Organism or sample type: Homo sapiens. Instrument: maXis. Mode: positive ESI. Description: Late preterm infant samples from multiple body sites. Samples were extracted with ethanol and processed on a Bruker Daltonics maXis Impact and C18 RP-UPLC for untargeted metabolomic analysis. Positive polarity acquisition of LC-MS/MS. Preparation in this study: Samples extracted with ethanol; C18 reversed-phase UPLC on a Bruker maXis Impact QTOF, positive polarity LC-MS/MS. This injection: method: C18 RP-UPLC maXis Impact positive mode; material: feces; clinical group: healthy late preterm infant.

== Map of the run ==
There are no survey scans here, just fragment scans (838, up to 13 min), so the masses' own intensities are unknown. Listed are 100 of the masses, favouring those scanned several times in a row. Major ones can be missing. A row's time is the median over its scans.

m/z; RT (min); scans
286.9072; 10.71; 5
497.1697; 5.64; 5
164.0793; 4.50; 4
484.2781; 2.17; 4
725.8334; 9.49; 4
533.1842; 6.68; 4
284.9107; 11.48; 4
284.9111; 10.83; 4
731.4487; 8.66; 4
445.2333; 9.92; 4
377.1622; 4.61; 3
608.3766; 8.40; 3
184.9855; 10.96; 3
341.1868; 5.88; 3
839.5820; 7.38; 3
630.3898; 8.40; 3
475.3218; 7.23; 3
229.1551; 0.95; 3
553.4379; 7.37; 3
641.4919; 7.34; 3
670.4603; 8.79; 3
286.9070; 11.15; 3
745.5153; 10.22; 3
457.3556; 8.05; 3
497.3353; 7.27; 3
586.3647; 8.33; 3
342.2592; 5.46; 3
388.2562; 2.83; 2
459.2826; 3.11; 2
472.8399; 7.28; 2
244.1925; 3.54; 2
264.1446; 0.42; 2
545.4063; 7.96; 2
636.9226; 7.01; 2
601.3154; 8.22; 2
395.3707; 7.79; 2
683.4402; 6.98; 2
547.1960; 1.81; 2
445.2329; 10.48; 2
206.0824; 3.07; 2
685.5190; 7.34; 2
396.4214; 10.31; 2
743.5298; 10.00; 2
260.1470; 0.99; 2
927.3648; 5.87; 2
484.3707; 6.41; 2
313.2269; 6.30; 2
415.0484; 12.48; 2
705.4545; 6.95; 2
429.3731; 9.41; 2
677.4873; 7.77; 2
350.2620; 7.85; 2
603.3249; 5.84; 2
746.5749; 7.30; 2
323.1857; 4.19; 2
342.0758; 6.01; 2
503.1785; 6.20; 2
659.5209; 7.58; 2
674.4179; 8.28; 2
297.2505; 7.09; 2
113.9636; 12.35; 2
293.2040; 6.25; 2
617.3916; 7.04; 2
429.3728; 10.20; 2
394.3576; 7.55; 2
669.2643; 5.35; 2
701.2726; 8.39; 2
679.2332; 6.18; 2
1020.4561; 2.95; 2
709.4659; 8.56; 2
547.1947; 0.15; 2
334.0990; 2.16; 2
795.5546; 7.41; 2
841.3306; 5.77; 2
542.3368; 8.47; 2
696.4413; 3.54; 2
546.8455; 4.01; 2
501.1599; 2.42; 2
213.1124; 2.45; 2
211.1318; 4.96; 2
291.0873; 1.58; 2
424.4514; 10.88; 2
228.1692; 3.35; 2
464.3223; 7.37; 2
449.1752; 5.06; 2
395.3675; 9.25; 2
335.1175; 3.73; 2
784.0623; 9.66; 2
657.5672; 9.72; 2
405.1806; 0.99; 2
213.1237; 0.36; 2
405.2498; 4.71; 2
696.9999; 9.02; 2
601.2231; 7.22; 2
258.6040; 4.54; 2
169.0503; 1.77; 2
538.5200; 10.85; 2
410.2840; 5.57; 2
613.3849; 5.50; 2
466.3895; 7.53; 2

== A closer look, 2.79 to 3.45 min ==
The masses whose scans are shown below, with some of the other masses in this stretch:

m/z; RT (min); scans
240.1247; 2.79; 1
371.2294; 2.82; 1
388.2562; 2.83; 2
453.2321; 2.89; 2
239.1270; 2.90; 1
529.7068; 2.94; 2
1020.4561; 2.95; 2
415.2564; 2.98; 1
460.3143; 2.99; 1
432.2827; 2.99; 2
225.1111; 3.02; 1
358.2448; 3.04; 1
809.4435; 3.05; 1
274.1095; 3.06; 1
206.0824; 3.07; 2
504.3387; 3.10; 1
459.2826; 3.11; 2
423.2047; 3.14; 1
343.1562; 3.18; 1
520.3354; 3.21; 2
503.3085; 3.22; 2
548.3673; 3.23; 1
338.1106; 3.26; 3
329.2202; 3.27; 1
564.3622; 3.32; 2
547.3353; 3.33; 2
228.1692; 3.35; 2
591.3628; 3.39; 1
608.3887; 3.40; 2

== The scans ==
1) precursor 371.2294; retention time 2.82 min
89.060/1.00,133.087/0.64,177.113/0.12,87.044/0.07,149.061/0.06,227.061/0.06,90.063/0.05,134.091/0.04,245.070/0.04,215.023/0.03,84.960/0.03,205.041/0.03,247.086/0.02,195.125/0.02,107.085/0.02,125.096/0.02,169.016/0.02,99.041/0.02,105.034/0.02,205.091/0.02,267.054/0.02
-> Likely Octaethylene glycol, OCCOCCOCCOCCOCCOCCOCCOCCO (C16H34O9, [M+H]+). (p = 0.89). Likely class: Organooxygen compounds.
Assigned peaks: 177.113 = C8H17O4+ | 149.061 = C9H9O2+ | 133.087 = C6H13O3+ | 89.060 = C4H9O2+ | 87.044 = C4H7O2+
Ranked candidates for C16H34O9 [M+H]+: Octaethylene glycol, OCCOCCOCCOCCOCCOCCOCCOCCO: 89% | something else: 11%

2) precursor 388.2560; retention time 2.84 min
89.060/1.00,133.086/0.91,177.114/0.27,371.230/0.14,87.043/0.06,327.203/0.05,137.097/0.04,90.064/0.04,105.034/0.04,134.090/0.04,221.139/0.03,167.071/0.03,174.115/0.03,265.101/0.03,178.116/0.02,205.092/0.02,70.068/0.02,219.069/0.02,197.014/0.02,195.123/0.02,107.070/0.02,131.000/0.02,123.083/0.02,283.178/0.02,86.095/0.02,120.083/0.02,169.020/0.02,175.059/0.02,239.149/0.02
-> Appears at about the same time as scan 1, and the two masses fit one molecule, C16H34O9, as [M+H]+ there and [M+NH4]+ here. Likely Octaethylene glycol, OCCOCCOCCOCCOCCOCCOCCOCCO (C16H34O9, [M+NH4]+). (p = 0.88). Likely class: Organooxygen compounds.
Assigned peaks: 371.230 = C16H35O9+ (loss of NH3) | 327.203 = C14H31O8+ (loss of C2H7NO) | 177.114 = C8H17O4+ | 137.097 = C9H13O+ | 133.086 = C6H13O3+ | 105.034 = C7H5O+ | 89.060 = C4H9O2+ | 87.043 = C4H7O2+
Ranked candidates for C16H34O9 [M+NH4]+: Octaethylene glycol, OCCOCCOCCOCCOCCOCCOCCOCCO: 88% | something else: 12%

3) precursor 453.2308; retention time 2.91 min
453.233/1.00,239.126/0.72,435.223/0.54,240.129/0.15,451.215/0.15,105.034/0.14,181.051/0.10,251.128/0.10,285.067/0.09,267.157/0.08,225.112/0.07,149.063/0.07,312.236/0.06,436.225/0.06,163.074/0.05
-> Likely formula C19H34N4O7 ([M+Na]+, ion C19H34N4NaO7+). This ion alone may not settle the call. (p = 0.89).
Assigned peaks: 453.233 = C19H34N4NaO7+ precursor | 435.223 = C19H32N4NaO6+ (loss of H2O) | 163.074 = C8H12NaO2+ | 105.034 = C7H5O+

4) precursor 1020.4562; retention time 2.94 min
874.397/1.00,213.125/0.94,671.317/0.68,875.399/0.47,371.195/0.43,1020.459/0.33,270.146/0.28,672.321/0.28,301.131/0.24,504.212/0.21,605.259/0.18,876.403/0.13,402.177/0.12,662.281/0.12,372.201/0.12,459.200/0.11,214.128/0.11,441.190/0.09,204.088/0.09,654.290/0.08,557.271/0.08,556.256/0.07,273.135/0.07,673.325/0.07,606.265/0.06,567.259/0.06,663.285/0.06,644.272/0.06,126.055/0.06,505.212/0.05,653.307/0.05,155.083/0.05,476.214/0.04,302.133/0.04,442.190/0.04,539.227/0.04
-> Tentative composition C45H66N9O18+. (p = 0.52).
Assigned peaks: 1020.459 = C45H66N9O18+ precursor | 874.397 = C39H56N9O14+ | 213.125 = C10H17N2O3+ | 155.083 = C7H11N2O2+ | 126.055 = C6H8NO2+

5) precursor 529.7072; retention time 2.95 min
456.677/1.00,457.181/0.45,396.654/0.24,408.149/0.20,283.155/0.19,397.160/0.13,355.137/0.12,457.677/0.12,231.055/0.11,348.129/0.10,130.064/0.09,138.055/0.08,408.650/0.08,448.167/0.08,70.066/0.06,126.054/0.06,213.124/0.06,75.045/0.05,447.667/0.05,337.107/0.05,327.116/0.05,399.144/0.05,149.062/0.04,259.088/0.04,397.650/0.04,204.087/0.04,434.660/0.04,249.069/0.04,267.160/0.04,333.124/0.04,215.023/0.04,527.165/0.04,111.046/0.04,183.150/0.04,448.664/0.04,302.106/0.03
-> By mass alone: 75.045 C3H7O2+, 70.066 C4H8N+.

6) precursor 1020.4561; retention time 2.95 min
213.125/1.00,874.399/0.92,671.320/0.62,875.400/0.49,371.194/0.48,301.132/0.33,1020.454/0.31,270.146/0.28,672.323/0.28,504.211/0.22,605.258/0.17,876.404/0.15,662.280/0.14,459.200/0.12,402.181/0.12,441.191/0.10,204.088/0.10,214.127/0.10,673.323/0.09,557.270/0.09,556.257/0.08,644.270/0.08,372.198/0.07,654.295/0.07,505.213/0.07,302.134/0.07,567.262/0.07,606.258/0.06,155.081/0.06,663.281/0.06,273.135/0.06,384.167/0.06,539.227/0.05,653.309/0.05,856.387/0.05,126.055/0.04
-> Tentative composition C45H66N9O18+. (p = 0.52).
Assigned peaks: 1020.454 = C45H66N9O18+ precursor | 213.125 = C10H17N2O3+ | 155.081 = C7H11N2O2+ | 126.055 = C6H8NO2+

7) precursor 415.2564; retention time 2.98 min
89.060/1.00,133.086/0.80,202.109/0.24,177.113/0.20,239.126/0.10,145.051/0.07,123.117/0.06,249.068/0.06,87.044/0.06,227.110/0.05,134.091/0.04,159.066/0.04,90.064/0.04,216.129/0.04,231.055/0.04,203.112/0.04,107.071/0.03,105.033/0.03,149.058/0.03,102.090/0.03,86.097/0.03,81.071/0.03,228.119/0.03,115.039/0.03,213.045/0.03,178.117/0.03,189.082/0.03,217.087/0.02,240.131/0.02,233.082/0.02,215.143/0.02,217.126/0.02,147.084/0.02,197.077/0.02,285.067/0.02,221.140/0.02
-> Likely Nonaethylene glycol, OCCOCCOCCOCCOCCOCCOCCOCCOCCO (C18H38O10, [M+H]+). (p = 0.78). Likely class: Organooxygen compounds.
Assigned peaks: 177.113 = C8H17O4+ | 159.066 = C7H11O4+ | 145.051 = C6H9O4+ | 133.086 = C6H13O3+ | 123.117 = C9H15+ | 89.060 = C4H9O2+ | 87.044 = C4H7O2+
Ranked candidates for C18H38O10 [M+H]+: Nonaethylene glycol, OCCOCCOCCOCCOCCOCCOCCOCCOCCO: 78% | something else: 22%

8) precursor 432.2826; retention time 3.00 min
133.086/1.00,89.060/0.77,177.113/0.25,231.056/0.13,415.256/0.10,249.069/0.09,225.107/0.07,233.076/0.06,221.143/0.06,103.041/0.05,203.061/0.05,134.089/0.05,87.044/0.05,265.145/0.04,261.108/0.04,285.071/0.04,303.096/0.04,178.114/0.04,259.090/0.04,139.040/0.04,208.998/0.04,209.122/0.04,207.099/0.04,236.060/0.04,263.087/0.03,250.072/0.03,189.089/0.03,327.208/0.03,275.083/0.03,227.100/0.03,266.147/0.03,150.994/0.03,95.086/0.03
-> Elutes with scan 7, and together they fit one molecule, C18H38O10, as [M+H]+ there and [M+NH4]+ here. Likely Nonaethylene glycol, OCCOCCOCCOCCOCCOCCOCCOCCOCCO (C18H38O10, [M+NH4]+). (p = 0.86). Likely class: Organooxygen compounds.
Assigned peaks: 415.256 = C18H39O10+ (loss of NH3) | 177.113 = C8H17O4+ | 133.086 = C6H13O3+ | 103.041 = C4H7O3+ | 89.060 = C4H9O2+ | 87.044 = C4H7O2+
Ranked candidates for C18H38O10 [M+NH4]+: Nonaethylene glycol, OCCOCCOCCOCCOCCOCCOCCOCCOCCO: 86% | something else: 14%

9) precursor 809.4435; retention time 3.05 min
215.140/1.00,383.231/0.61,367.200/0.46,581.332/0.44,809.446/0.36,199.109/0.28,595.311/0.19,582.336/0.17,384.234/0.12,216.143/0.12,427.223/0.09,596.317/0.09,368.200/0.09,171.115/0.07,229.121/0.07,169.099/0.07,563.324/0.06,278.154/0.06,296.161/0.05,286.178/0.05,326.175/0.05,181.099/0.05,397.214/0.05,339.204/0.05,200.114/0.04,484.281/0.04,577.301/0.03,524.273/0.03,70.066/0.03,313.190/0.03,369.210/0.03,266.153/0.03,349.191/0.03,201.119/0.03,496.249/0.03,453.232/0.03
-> Tentative composition C37H61N8O12+. (p = 0.56).
Assigned peaks: 809.446 = C37H61N8O12+ precursor | 278.154 = C19H20NO+ | 215.140 = C10H19N2O3+ | 199.109 = C9H15N2O3+ | 181.099 = C9H13N2O2+ | 169.099 = C8H13N2O2+

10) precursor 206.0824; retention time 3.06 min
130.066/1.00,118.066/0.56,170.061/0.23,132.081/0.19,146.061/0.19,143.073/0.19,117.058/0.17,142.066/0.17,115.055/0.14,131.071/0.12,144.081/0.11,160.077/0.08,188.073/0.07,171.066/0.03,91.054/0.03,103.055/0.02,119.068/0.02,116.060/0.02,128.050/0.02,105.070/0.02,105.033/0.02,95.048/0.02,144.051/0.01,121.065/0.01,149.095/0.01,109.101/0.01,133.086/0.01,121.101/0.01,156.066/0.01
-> Putatively Indolelactic acid (C11H11NO3, [M+H]+): O=C(O)C(O)Cc1c[nH]c2ccccc12 No standard was run, so an isomer is possible. (Indoles and derivatives).
Assigned peaks: 170.061 = C11H8NO+ (loss of 2 H2O) | 160.077 = C10H10NO+ (loss of CH2O2) | 146.061 = C9H8NO+ (loss of C2H4O2) | 144.081 = C10H10N+ (loss of CH2O3) | 142.066 = C10H8N+ (loss of CH2O2 + H2O) | 132.081 = C9H10N+ (loss of C2H2O3) | 130.066 = C9H8N+ indolylmethyl (quinolinium) | 118.066 = C8H8N+ (loss of C3H4O3) | 115.055 = C9H7+ (loss of C2H5NO3) | 105.070 = C8H9+ | 103.055 = C8H7+ | 91.054 = C7H7+

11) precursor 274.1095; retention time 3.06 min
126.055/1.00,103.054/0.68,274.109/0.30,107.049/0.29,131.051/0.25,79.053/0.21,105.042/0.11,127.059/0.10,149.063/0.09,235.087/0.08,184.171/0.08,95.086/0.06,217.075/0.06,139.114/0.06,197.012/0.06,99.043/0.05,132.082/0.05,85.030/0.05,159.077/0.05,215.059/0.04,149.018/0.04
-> Ion formula C15H16NO4+; adduct and structure open. (p = 0.99).
Assigned peaks: 274.109 = C15H16NO4+ precursor | 132.082 = C9H10N+ | 131.051 = C9H7O+ | 126.055 = C6H8NO2+ | 107.049 = C7H7O+ | 103.054 = C8H7+ | 95.086 = C7H11+ | 85.030 = C4H5O2+ | 79.053 = C6H7+
Ranked candidates for C15H15NO4 [M+H]+: Cc1c(O)c(=O)ccn1C(Cc1ccccc1)C(=O)O: 14% | something else: 86%

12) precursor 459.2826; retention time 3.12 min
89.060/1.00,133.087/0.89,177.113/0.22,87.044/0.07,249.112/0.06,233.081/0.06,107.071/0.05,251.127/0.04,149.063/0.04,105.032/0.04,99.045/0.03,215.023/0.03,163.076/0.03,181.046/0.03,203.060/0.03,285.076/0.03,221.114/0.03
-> Likely decaethylene glycol, OCCOCCOCCOCCOCCOCCOCCOCCOCCOCCO (C20H42O11, [M+H]+). (p = 0.90). Likely class: Organooxygen compounds.
Assigned peaks: 249.112 = C14H17O4+ | 233.081 = C13H13O4+ | 177.113 = C8H17O4+ | 133.087 = C6H13O3+ | 107.071 = C4H11O3+ | 89.060 = C4H9O2+ | 87.044 = C4H7O2+
Ranked candidates for C20H42O11 [M+H]+: decaethylene glycol, OCCOCCOCCOCCOCCOCCOCCOCCOCCOCCO: 90% | something else: 10%

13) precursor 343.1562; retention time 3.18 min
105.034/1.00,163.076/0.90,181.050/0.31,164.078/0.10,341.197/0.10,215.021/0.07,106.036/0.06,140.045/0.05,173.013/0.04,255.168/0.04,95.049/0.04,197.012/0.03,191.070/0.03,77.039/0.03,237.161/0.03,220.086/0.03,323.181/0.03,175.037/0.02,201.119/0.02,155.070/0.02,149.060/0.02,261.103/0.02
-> [M+H]+ of C20H22O5; best candidate, uncertain: Di(propylene glycol) dibenzoate, CC(COCC(C)OC(=O)c1ccccc1)OC(=O)c1ccccc1. (p = 0.58). Likely class: Benzene and substituted derivatives.
Assigned peaks: 181.050 = C9H9O4+ | 163.076 = C10H11O2+ | 105.034 = C7H5O+
Ranked candidates for C20H22O5 [M+H]+: Di(propylene glycol) dibenzoate, CC(COCC(C)OC(=O)c1ccccc1)OC(=O)c1ccccc1: 58% | 2-(2-benzoyloxypropoxy)propyl benzoate, CC(COC(=O)c1ccccc1)OCC(C)OC(=O)c1ccccc1: 11% | 3-(3-benzoyloxypropoxy)propyl benzoate, O=C(OCCCOCCCOC(=O)c1ccccc1)c1ccccc1: 10% | 2-(1-benzoyloxypropan-2-yloxy)propyl benzoate, CC(COC(=O)c1ccccc1)OC(C)COC(=O)c1ccccc1: 9% | something else: 12%

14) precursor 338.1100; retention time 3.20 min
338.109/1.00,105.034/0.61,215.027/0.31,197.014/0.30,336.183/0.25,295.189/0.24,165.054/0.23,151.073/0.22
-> Tentative composition C18H18NaO5+. What was isolated is the M+1 isotope of that ion.

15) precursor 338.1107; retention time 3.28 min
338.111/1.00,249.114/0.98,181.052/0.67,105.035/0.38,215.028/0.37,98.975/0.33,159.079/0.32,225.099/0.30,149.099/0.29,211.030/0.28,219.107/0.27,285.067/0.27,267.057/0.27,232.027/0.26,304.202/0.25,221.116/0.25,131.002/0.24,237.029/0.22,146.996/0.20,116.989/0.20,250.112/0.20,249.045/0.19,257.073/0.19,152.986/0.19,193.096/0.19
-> Candidate ion formulas, none certain: C16H18ClFN3O2+, score 0.33.

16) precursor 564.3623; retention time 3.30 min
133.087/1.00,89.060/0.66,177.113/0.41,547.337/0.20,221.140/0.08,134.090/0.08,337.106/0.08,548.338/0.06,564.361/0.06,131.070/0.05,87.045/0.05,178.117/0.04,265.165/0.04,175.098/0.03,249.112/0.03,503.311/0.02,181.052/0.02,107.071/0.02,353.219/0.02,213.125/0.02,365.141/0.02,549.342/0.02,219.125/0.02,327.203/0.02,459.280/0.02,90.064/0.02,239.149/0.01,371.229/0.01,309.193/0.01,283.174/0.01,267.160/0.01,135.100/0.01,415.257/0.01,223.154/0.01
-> [M+NH4]+ of C24H50O13. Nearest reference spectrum dodecaethylene glycol, OCCOCCOCCOCCOCCOCCOCCOCCOCCOCCOCCOCCO; the fit is partial, so an isomer is as likely. Belongs to Organic oxygen compounds > Organooxygen compounds.
Assigned peaks: 564.361 = C24H54NO13+ precursor | 547.337 = C24H51O13+ (loss of NH3) | 309.193 = C14H29O7+ | 265.165 = C12H25O6+ | 221.140 = C10H21O5+ | 177.113 = C8H17O4+ | 175.098 = C8H15O4+ | 133.087 = C6H13O3+ | 131.070 = C6H11O3+ | 89.060 = C4H9O2+ | 87.045 = C4H7O2+

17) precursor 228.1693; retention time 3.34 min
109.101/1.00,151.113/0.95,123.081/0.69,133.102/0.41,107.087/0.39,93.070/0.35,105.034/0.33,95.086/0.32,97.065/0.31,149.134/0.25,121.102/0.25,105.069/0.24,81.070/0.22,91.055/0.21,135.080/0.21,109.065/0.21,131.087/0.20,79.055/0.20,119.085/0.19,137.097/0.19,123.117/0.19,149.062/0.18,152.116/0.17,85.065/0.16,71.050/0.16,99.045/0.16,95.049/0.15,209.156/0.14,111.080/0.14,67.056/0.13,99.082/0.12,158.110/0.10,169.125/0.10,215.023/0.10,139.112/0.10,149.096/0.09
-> Likely formula C13H22O3 ([M+H]+, ion C13H23O3+). What was isolated is the M+1 isotope of that ion. (p = 0.73)

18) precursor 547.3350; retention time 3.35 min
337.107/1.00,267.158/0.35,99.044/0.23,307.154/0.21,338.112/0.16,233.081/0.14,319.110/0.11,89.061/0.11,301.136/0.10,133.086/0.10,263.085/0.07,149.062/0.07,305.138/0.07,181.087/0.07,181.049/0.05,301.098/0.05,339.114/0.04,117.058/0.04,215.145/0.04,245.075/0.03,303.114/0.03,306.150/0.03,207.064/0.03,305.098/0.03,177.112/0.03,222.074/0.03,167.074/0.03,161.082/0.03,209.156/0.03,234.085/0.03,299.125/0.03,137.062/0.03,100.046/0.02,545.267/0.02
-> Elutes with scan 16, and the two masses fit one molecule, C24H50O13, as [M+NH4]+ there and [M+H]+ here. The ion is then C24H51O13+.

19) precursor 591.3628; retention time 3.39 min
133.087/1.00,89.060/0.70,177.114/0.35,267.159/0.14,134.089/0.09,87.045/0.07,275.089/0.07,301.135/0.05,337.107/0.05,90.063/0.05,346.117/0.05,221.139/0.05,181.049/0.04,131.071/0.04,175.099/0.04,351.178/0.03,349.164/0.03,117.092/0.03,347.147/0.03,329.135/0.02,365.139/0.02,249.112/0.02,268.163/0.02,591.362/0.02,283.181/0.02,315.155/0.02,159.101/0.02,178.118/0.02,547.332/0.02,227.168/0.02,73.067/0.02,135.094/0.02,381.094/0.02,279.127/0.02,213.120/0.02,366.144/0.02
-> Formula C26H54O14, ion [M+H]+. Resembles HO-PEG13-OH (OCCOCCOCCOCCOCCOCCOCCOCCOCCOCCOCCOCCOCCO) but not peak for peak; possibly an isomer.
Assigned peaks: 591.362 = C26H55O14+ precursor | 221.139 = C10H21O5+ | 177.114 = C8H17O4+ | 133.087 = C6H13O3+ | 131.071 = C6H11O3+ | 117.092 = C6H13O2+ | 89.060 = C4H9O2+ | 87.045 = C4H7O2+

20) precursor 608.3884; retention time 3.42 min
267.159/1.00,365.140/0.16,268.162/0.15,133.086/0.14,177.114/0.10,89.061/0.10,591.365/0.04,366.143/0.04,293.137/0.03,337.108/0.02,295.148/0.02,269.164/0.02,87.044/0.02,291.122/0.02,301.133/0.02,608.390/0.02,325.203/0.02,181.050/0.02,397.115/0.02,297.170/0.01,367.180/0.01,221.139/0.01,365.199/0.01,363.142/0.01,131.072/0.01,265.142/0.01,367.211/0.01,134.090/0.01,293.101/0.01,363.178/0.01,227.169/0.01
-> Comes out with scan 19, and together they fit one molecule, C26H54O14, as [M+H]+ there and [M+NH4]+ here. [M+NH4]+ of C26H54O14; best candidate, uncertain: HO-PEG13-OH, OCCOCCOCCOCCOCCOCCOCCOCCOCCOCCOCCOCCOCCO. (p = 0.69). Likely class: Organooxygen compounds.
Assigned peaks: 608.390 = C26H58NO14+ precursor | 591.365 = C26H55O14+ (loss of NH3) | 267.159 = C15H23O4+ | 177.114 = C8H17O4+ | 133.086 = C6H13O3+ | 89.061 = C4H9O2+
Ranked candidates for C26H54O14 [M+NH4]+: HO-PEG13-OH, OCCOCCOCCOCCOCCOCCOCCOCCOCCOCCOCCOCCOCCO: 69% | something else: 31%

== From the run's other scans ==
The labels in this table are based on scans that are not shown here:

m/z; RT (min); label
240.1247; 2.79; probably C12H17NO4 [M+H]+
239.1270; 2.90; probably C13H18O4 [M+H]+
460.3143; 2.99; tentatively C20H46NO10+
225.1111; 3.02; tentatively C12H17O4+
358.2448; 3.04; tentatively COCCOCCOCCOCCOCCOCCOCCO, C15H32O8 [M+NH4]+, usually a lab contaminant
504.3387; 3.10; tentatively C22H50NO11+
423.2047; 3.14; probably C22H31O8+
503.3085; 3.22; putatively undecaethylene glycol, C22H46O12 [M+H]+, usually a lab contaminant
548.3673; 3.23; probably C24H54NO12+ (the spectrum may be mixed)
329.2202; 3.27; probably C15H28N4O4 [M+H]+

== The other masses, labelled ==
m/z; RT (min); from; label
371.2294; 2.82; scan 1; likely Octaethylene glycol, C16H34O9 [M+H]+, usually a lab contaminant
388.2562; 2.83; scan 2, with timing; probably [M+NH4]+ of the molecule that gives 371.2294 (likely Octaethylene glycol), usually a lab contaminant
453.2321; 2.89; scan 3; probably C19H34N4O7 [M+Na]+
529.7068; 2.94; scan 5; no label
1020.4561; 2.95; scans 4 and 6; tentatively C45H66N9O18+
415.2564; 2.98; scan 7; likely Nonaethylene glycol, C18H38O10 [M+H]+, usually a lab contaminant
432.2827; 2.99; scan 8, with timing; probably [M+NH4]+ of the molecule that gives 415.2564 (likely Nonaethylene glycol), usually a lab contaminant
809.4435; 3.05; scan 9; tentatively C37H61N8O12+
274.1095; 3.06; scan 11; C15H16NO4+
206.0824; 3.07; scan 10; putatively Indolelactic acid, C11H11NO3 [M+H]+
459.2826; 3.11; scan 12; likely decaethylene glycol, C20H42O11 [M+H]+, usually a lab contaminant
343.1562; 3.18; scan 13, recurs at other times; tentatively Di(propylene glycol) dibenzoate, C20H22O5 [M+H]+, usually a lab contaminant (perhaps background, or a peak's tail)
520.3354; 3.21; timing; probably [M+NH4]+ of the molecule that gives 503.3085 (putatively undecaethylene glycol), usually a lab contaminant
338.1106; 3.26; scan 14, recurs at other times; perhaps an isotope peak of C18H18NaO5+ (perhaps background, or a peak's tail)
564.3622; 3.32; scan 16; tentatively dodecaethylene glycol or an isomer, C24H50O13 [M+NH4]+, usually a lab contaminant
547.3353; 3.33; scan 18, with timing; probably [M+H]+ of the molecule that gives 564.3622 (tentatively dodecaethylene glycol or an isomer), usually a lab contaminant
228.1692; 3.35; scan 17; perhaps an isotope peak of C13H23O3+
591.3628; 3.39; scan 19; tentatively HO-PEG13-OH or an isomer, C26H54O14 [M+H]+, usually a lab contaminant
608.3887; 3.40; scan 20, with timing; probably [M+NH4]+ of the molecule that gives 591.3628 (tentatively HO-PEG13-OH or an isomer), usually a lab contaminant

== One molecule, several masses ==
- At 2.82 min, 2 masses probably come from one molecule, likely Octaethylene glycol (C16H34O9), usually a lab contaminant: 371.2294 [M+H]+ and 388.2562 [M+NH4]+.
- At 2.98 min, 2 masses probably come from one molecule, likely Nonaethylene glycol (C18H38O10), usually a lab contaminant: 415.2564 [M+H]+ and 432.2827 [M+NH4]+.
- At 3.22 min, 2 masses probably come from one molecule, putatively undecaethylene glycol (C22H46O12), usually a lab contaminant: 503.3085 [M+H]+ and 520.3354 [M+NH4]+.
- At 3.32 min, 2 masses probably come from one molecule, tentatively dodecaethylene glycol or an isomer (C24H50O13), usually a lab contaminant: 564.3622 [M+NH4]+ and 547.3353 [M+H]+.
- At 3.39 min, 2 masses probably come from one molecule, tentatively HO-PEG13-OH or an isomer (C26H54O14), usually a lab contaminant: 591.3628 [M+H]+ and 608.3887 [M+NH4]+.